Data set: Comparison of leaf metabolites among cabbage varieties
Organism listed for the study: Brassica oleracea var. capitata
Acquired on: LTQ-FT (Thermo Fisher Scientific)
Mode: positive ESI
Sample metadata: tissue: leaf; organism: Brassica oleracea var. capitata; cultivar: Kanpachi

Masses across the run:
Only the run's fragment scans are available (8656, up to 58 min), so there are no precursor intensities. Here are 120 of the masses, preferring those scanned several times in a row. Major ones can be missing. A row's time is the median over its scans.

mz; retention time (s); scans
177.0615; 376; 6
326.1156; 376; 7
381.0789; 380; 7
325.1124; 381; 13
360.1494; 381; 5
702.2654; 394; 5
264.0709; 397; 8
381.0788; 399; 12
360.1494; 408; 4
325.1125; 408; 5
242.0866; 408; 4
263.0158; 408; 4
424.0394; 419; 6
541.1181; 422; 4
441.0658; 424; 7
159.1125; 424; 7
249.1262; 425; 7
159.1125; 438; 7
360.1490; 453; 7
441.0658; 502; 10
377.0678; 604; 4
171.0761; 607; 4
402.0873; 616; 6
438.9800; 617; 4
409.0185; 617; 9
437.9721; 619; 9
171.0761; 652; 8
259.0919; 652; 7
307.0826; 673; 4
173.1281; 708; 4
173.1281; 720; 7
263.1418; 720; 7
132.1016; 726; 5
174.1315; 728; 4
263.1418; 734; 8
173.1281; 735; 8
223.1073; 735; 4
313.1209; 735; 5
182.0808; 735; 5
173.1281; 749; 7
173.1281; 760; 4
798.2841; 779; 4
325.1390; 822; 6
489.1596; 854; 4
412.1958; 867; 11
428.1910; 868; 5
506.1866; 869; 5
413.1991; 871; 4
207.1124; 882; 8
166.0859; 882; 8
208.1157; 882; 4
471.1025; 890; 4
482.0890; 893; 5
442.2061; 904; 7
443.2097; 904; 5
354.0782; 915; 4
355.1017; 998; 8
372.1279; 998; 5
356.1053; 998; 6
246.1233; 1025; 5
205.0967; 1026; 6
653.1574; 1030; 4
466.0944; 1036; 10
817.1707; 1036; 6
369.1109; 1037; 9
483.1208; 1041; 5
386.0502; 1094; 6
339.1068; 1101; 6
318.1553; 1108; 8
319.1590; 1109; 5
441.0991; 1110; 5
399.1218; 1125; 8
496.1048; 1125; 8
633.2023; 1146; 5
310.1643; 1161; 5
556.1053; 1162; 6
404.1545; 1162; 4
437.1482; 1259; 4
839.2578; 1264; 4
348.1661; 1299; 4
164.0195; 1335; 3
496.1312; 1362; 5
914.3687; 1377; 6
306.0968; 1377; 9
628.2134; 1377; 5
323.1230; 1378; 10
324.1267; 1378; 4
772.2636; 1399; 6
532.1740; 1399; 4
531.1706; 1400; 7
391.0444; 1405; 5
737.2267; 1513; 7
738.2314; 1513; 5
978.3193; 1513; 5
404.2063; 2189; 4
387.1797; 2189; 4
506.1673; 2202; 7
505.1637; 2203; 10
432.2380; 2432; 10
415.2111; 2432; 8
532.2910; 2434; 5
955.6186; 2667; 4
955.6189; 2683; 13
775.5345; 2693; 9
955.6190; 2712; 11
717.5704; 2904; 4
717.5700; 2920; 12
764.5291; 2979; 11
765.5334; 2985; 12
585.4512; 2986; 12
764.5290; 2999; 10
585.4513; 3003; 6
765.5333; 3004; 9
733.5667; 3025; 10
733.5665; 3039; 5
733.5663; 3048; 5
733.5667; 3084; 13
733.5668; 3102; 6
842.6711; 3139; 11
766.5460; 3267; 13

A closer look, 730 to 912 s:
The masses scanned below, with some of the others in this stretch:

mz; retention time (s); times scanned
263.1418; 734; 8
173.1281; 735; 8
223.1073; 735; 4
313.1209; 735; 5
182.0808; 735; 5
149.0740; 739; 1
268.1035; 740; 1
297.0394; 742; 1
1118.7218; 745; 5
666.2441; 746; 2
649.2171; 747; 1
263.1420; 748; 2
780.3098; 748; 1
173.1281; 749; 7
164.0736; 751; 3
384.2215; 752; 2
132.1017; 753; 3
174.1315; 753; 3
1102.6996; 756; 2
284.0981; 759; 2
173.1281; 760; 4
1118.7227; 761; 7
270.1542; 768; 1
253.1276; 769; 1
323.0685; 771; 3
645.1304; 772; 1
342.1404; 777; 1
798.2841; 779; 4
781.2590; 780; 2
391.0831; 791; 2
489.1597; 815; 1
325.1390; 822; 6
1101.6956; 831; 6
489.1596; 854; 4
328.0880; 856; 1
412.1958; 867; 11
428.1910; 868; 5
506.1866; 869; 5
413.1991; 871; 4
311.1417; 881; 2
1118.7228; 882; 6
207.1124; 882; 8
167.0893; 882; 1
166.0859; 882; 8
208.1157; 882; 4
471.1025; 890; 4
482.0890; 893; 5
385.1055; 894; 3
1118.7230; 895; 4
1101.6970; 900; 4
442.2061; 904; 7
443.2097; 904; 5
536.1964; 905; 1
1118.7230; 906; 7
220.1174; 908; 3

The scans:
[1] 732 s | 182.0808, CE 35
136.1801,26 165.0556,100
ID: The ion is C9H12NO3+. This scan alone may not settle the call. Estimated probability 0.93.
Peaks: 165.0556 C9H9O3+ loss of NH3

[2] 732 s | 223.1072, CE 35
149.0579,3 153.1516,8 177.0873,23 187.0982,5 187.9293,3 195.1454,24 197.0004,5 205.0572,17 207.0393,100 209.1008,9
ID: Ion formula probably C11H15N2O3+. Another ion of the same compound would help confirm this. Some main peaks are unassigned, so the spectrum may be mixed.

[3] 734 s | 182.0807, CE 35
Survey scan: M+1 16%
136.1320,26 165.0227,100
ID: The ion is C9H12NO3+. This scan alone may not settle the call. Some main peaks are unassigned, so the spectrum may be mixed.

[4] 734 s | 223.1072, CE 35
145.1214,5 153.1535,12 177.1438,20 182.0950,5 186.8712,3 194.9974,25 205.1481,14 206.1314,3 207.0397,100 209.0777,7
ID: Ion formula probably C11H15N2O3+. Another ion of the same compound would help confirm this. Some main peaks are unassigned, so the spectrum may be mixed.

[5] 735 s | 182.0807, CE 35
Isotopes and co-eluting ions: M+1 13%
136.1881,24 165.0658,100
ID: The ion is C9H12NO3+. This scan alone may not settle the call. Some main peaks are unassigned, so the spectrum may be mixed.

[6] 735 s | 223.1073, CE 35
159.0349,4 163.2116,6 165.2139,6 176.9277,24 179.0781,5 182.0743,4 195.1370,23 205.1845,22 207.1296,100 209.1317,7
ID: Ion formula probably C11H15N2O3+. Another ion of the same compound would help confirm this. Some main peaks are unassigned, so the spectrum may be mixed.

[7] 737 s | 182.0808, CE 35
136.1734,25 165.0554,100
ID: Ion formula probably C9H12NO3+. Estimated probability 0.81.
Peaks: 165.0554 C9H9O3+ loss of NH3

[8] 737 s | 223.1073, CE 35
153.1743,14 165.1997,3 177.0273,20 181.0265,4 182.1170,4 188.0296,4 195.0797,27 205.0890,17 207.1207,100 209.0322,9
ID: Ion formula probably C11H15N2O3+. Another ion of the same compound would help confirm this. Some main peaks are unassigned, so the spectrum may be mixed.

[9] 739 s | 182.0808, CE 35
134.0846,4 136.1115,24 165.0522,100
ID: The ion is C9H12NO3+. This scan alone may not settle the call.

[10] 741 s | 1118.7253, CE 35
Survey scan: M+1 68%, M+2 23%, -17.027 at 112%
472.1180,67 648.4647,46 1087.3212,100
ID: Ion formula probably C60H96N9O11+. Another ion of the same compound would help confirm this. Estimated probability 0.85.

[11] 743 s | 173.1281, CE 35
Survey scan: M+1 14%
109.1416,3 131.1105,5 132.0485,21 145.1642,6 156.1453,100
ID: The ion is C8H17N2O2+. This scan alone may not settle the call. Some main peaks are unassigned, so the spectrum may be mixed.

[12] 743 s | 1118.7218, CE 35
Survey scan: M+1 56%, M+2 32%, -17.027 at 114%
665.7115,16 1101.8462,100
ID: Ion formula probably C60H96N9O11+. Another ion of the same compound would help confirm this. Some main peaks are unassigned, so the spectrum may be mixed.

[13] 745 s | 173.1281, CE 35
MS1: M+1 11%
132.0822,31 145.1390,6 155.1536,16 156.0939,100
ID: The ion is C8H17N2O2+. This scan alone may not settle the call. Some main peaks are unassigned, so the spectrum may be mixed.

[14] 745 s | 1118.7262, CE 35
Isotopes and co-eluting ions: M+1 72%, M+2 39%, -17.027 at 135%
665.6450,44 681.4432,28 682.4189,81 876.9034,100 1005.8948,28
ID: Ion formula probably C60H96N9O11+. Another ion of the same compound would help confirm this. Estimated probability 0.88.

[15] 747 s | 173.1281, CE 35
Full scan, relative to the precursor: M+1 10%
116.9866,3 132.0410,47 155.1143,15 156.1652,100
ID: The ion is C8H17N2O2+. This scan alone may not settle the call. Some main peaks are unassigned, so the spectrum may be mixed.

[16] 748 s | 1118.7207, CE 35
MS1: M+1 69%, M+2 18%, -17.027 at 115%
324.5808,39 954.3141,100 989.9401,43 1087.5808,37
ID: Ion formula probably C60H96N9O11+. Another ion of the same compound would help confirm this. Some main peaks are unassigned, so the spectrum may be mixed.

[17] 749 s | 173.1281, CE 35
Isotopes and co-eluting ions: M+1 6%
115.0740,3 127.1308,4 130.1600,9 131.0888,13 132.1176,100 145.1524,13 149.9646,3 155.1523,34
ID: Ion formula probably C8H17N2O2+. This scan alone may not settle the call. Some main peaks are unassigned, so the spectrum may be mixed.

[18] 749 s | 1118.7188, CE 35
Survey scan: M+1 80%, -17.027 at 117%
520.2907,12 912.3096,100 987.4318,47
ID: Ion formula probably C60H96N9O11+. Another ion of the same compound would help confirm this. Some main peaks are unassigned, so the spectrum may be mixed.

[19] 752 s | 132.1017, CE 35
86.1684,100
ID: Ion formula probably C6H14NO2+. This scan alone may not settle the call. Some main peaks are unassigned, so the spectrum may be mixed.

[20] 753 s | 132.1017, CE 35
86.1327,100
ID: Ion formula probably C6H14NO2+. Some main peaks are unassigned, so the spectrum may be mixed.

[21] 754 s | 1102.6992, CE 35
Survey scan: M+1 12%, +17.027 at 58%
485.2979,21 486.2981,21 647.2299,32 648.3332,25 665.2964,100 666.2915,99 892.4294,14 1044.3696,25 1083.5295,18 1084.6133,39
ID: [M+H]+ of C60H92N8O11; a weak lead is Aureobasidin A, CCC(C)C1NC(=O)C2CCCN2C(=O)C(Cc2ccccc2)N(C)C(=O)C(Cc2ccccc2)NC(=O)C(C(C)C)N(C)C(=O)C(C(C)CC)OC(=O)C(C(C)(C)O)N(C)C(=O)C(CC(C)C)NC(=O)C(C(C)C)N(C)C1=O or something close to it. What was isolated is the M+1 isotope of that ion. Estimated probability 0.52.

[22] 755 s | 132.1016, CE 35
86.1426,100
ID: Ion formula probably C6H14NO2+. This scan alone may not settle the call. Some main peaks are unassigned, so the spectrum may be mixed. The spectrum may be mixed.

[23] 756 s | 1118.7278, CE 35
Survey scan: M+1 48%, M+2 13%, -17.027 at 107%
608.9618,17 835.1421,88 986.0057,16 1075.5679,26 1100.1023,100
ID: Ion formula probably C60H96N9O11+. Another ion of the same compound would help confirm this. Some main peaks are unassigned, so the spectrum may be mixed.

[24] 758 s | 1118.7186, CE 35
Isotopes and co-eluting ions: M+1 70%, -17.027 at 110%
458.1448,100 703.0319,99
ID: Ion formula probably C60H96N9O11+. Another ion of the same compound would help confirm this. Estimated probability 0.71.

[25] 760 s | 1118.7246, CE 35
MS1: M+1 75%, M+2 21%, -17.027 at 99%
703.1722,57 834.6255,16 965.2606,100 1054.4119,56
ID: Ion formula probably C60H96N9O11+. Another ion of the same compound would help confirm this. Some main peaks are unassigned, so the spectrum may be mixed.

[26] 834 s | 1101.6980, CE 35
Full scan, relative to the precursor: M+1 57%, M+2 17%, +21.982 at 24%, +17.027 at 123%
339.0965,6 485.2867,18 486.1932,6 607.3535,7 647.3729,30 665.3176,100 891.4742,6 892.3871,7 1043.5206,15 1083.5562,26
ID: [M+H]+ of C60H92N8O11; a weak lead is Aureobasidin A, CCC(C)C1NC(=O)C2CCCN2C(=O)C(Cc2ccccc2)N(C)C(=O)C(Cc2ccccc2)NC(=O)C(C(C)C)N(C)C(=O)C(C(C)CC)OC(=O)C(C(C)(C)O)N(C)C(=O)C(CC(C)C)NC(=O)C(C(C)C)N(C)C1=O or something close to it. This scan alone may not settle the call. Estimated probability 0.52.

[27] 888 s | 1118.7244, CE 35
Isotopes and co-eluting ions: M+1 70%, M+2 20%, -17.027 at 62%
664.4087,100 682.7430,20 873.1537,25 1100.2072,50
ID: Ion formula probably C60H96N9O11+. Another ion of the same compound would help confirm this. Estimated probability 0.82.

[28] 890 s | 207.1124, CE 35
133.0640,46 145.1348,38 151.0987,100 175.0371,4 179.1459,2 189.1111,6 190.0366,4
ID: Ion formula probably C11H15N2O2+. Another ion of the same compound would help confirm this. Estimated probability 0.79.
Peaks: 133.0640 C9H9O+ loss of C2H6N2O

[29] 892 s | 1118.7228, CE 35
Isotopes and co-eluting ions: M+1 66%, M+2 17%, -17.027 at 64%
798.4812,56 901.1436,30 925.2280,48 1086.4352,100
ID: Ion formula probably C60H96N9O11+. Another ion of the same compound would help confirm this. Some main peaks are unassigned, so the spectrum may be mixed.

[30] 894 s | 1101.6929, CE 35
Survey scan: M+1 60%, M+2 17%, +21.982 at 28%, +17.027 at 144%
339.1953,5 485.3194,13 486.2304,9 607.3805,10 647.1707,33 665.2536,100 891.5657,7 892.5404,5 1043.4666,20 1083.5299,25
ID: [M+H]+ of C60H92N8O11; a weak lead is Aureobasidin A, CCC(C)C1NC(=O)C2CCCN2C(=O)C(Cc2ccccc2)N(C)C(=O)C(Cc2ccccc2)NC(=O)C(C(C)C)N(C)C(=O)C(C(C)CC)OC(=O)C(C(C)(C)O)N(C)C(=O)C(CC(C)C)NC(=O)C(C(C)C)N(C)C1=O or something close to it. Estimated probability 0.56.
Peaks: 665.2536 C32H37N6O10+

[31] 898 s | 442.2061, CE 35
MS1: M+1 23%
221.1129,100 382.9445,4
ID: Likely siloxane background ion. This scan alone may not settle the call. Estimated probability 0.93.

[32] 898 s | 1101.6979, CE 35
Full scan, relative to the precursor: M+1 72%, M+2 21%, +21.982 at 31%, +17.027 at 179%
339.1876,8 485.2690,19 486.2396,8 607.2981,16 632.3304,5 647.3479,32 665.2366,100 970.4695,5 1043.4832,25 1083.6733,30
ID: [M+H]+ of C60H92N8O11; a weak lead is Aureobasidin A, CCC(C)C1NC(=O)C2CCCN2C(=O)C(Cc2ccccc2)N(C)C(=O)C(Cc2ccccc2)NC(=O)C(C(C)C)N(C)C(=O)C(C(C)CC)OC(=O)C(C(C)(C)O)N(C)C(=O)C(CC(C)C)NC(=O)C(C(C)C)N(C)C1=O or something close to it. This scan alone may not settle the call. Estimated probability 0.52.
Peaks: 665.2366 C30H33N8O10+

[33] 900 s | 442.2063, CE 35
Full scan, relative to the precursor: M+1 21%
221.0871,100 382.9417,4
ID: Likely siloxane background ion. This scan alone may not settle the call. Estimated probability 0.93.

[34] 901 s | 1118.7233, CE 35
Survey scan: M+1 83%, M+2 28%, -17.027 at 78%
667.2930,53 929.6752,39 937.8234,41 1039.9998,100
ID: Ion formula probably C60H96N9O11+. Another ion of the same compound would help confirm this. Some main peaks are unassigned, so the spectrum may be mixed.

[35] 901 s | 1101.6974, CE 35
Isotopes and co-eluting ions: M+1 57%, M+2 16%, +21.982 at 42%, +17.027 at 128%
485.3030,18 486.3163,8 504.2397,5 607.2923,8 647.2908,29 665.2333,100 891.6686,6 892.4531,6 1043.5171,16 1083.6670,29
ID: [M+H]+ of C60H92N8O11; a weak lead is Aureobasidin A, CCC(C)C1NC(=O)C2CCCN2C(=O)C(Cc2ccccc2)N(C)C(=O)C(Cc2ccccc2)NC(=O)C(C(C)C)N(C)C(=O)C(C(C)CC)OC(=O)C(C(C)(C)O)N(C)C(=O)C(CC(C)C)NC(=O)C(C(C)C)N(C)C1=O or something close to it. This scan alone may not settle the call. Estimated probability 0.52.
Peaks: 665.2333 C30H33N8O10+

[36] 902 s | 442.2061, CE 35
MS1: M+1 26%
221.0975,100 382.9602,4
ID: Likely siloxane background ion. This scan alone may not settle the call. Estimated probability 0.93.

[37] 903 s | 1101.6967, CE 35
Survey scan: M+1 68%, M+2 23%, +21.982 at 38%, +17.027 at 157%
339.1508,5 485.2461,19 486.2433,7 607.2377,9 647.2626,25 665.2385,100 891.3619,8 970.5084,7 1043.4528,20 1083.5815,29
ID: [M+H]+ of C60H92N8O11; a weak lead is Aureobasidin A, CCC(C)C1NC(=O)C2CCCN2C(=O)C(Cc2ccccc2)N(C)C(=O)C(Cc2ccccc2)NC(=O)C(C(C)C)N(C)C(=O)C(C(C)CC)OC(=O)C(C(C)(C)O)N(C)C(=O)C(CC(C)C)NC(=O)C(C(C)C)N(C)C1=O or something close to it. This scan alone may not settle the call. Estimated probability 0.52.

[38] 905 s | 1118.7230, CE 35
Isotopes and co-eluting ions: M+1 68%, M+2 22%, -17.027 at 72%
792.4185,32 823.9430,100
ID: Ion formula probably C60H96N9O11+. Another ion of the same compound would help confirm this. Some main peaks are unassigned, so the spectrum may be mixed.

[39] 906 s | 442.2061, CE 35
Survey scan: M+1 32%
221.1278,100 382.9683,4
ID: Likely siloxane background ion. This scan alone may not settle the call. Estimated probability 0.93.

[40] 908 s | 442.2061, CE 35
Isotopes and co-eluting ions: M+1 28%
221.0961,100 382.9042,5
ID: Likely siloxane background ion. This scan alone may not settle the call. Estimated probability 0.93.

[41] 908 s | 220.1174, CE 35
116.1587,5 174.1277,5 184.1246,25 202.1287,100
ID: The ion is C9H18NO5+. This scan alone may not settle the call. Some main peaks are unassigned, so the spectrum may be mixed.

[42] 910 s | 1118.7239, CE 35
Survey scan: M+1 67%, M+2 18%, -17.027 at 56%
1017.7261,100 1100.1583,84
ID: Ion formula probably C60H96N9O11+. Another ion of the same compound would help confirm this. Estimated probability 0.70.

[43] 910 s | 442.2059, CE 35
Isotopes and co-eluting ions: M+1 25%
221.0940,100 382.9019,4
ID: Likely siloxane background ion. This scan alone may not settle the call. Estimated probability 0.93.

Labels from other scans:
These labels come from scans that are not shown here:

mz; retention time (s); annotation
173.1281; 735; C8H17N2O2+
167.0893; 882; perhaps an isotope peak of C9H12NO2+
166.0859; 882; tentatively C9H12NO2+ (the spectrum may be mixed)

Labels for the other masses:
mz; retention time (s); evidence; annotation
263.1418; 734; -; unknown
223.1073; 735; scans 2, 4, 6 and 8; tentatively C11H15N2O3+ (the spectrum may be mixed)
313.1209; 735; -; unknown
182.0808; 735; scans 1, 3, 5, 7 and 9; probably C9H12NO3+
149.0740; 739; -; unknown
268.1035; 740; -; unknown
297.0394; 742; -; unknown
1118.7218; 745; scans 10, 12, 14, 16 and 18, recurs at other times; tentatively C60H96N9O11+ (perhaps background, or a peak's tail)
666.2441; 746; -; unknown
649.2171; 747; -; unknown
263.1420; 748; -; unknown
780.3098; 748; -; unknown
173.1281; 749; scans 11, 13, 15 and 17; probably C8H17N2O2+ (the spectrum may be mixed)
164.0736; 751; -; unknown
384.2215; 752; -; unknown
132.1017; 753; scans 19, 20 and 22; tentatively C6H14NO2+ (the spectrum may be mixed)
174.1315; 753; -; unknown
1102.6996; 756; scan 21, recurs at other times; perhaps an isotope peak of C60H93N8O11+ (perhaps background, or a peak's tail)
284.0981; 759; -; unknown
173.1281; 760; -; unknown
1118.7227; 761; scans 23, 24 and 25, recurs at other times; tentatively C60H96N9O11+ (the spectrum may be mixed) (perhaps background, or a peak's tail)
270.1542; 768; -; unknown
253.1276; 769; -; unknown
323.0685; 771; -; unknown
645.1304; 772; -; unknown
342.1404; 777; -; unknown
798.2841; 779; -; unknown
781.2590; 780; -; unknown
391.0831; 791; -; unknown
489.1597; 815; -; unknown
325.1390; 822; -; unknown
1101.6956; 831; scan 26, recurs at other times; tentatively Aureobasidin A or an isomer, C60H92N8O11 [M+H]+ (perhaps background, or a peak's tail)
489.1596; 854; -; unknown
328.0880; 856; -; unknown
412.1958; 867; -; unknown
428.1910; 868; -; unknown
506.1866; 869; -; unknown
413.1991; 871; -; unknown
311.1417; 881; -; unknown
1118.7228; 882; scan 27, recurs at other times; tentatively C60H96N9O11+ (perhaps background, or a peak's tail)
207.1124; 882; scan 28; tentatively C11H15N2O2+
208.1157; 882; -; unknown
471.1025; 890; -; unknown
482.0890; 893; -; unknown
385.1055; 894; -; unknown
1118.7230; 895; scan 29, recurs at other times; tentatively C60H96N9O11+ (the spectrum may be mixed) (perhaps background, or a peak's tail)
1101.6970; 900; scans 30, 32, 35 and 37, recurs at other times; tentatively Aureobasidin A or an isomer, C60H92N8O11 [M+H]+ (perhaps background, or a peak's tail)
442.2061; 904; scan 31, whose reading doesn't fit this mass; unknown
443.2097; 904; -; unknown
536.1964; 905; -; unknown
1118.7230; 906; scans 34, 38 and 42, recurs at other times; tentatively C60H96N9O11+ (the spectrum may be mixed) (perhaps background, or a peak's tail)
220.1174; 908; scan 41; probably C9H18NO5+ (the spectrum may be mixed)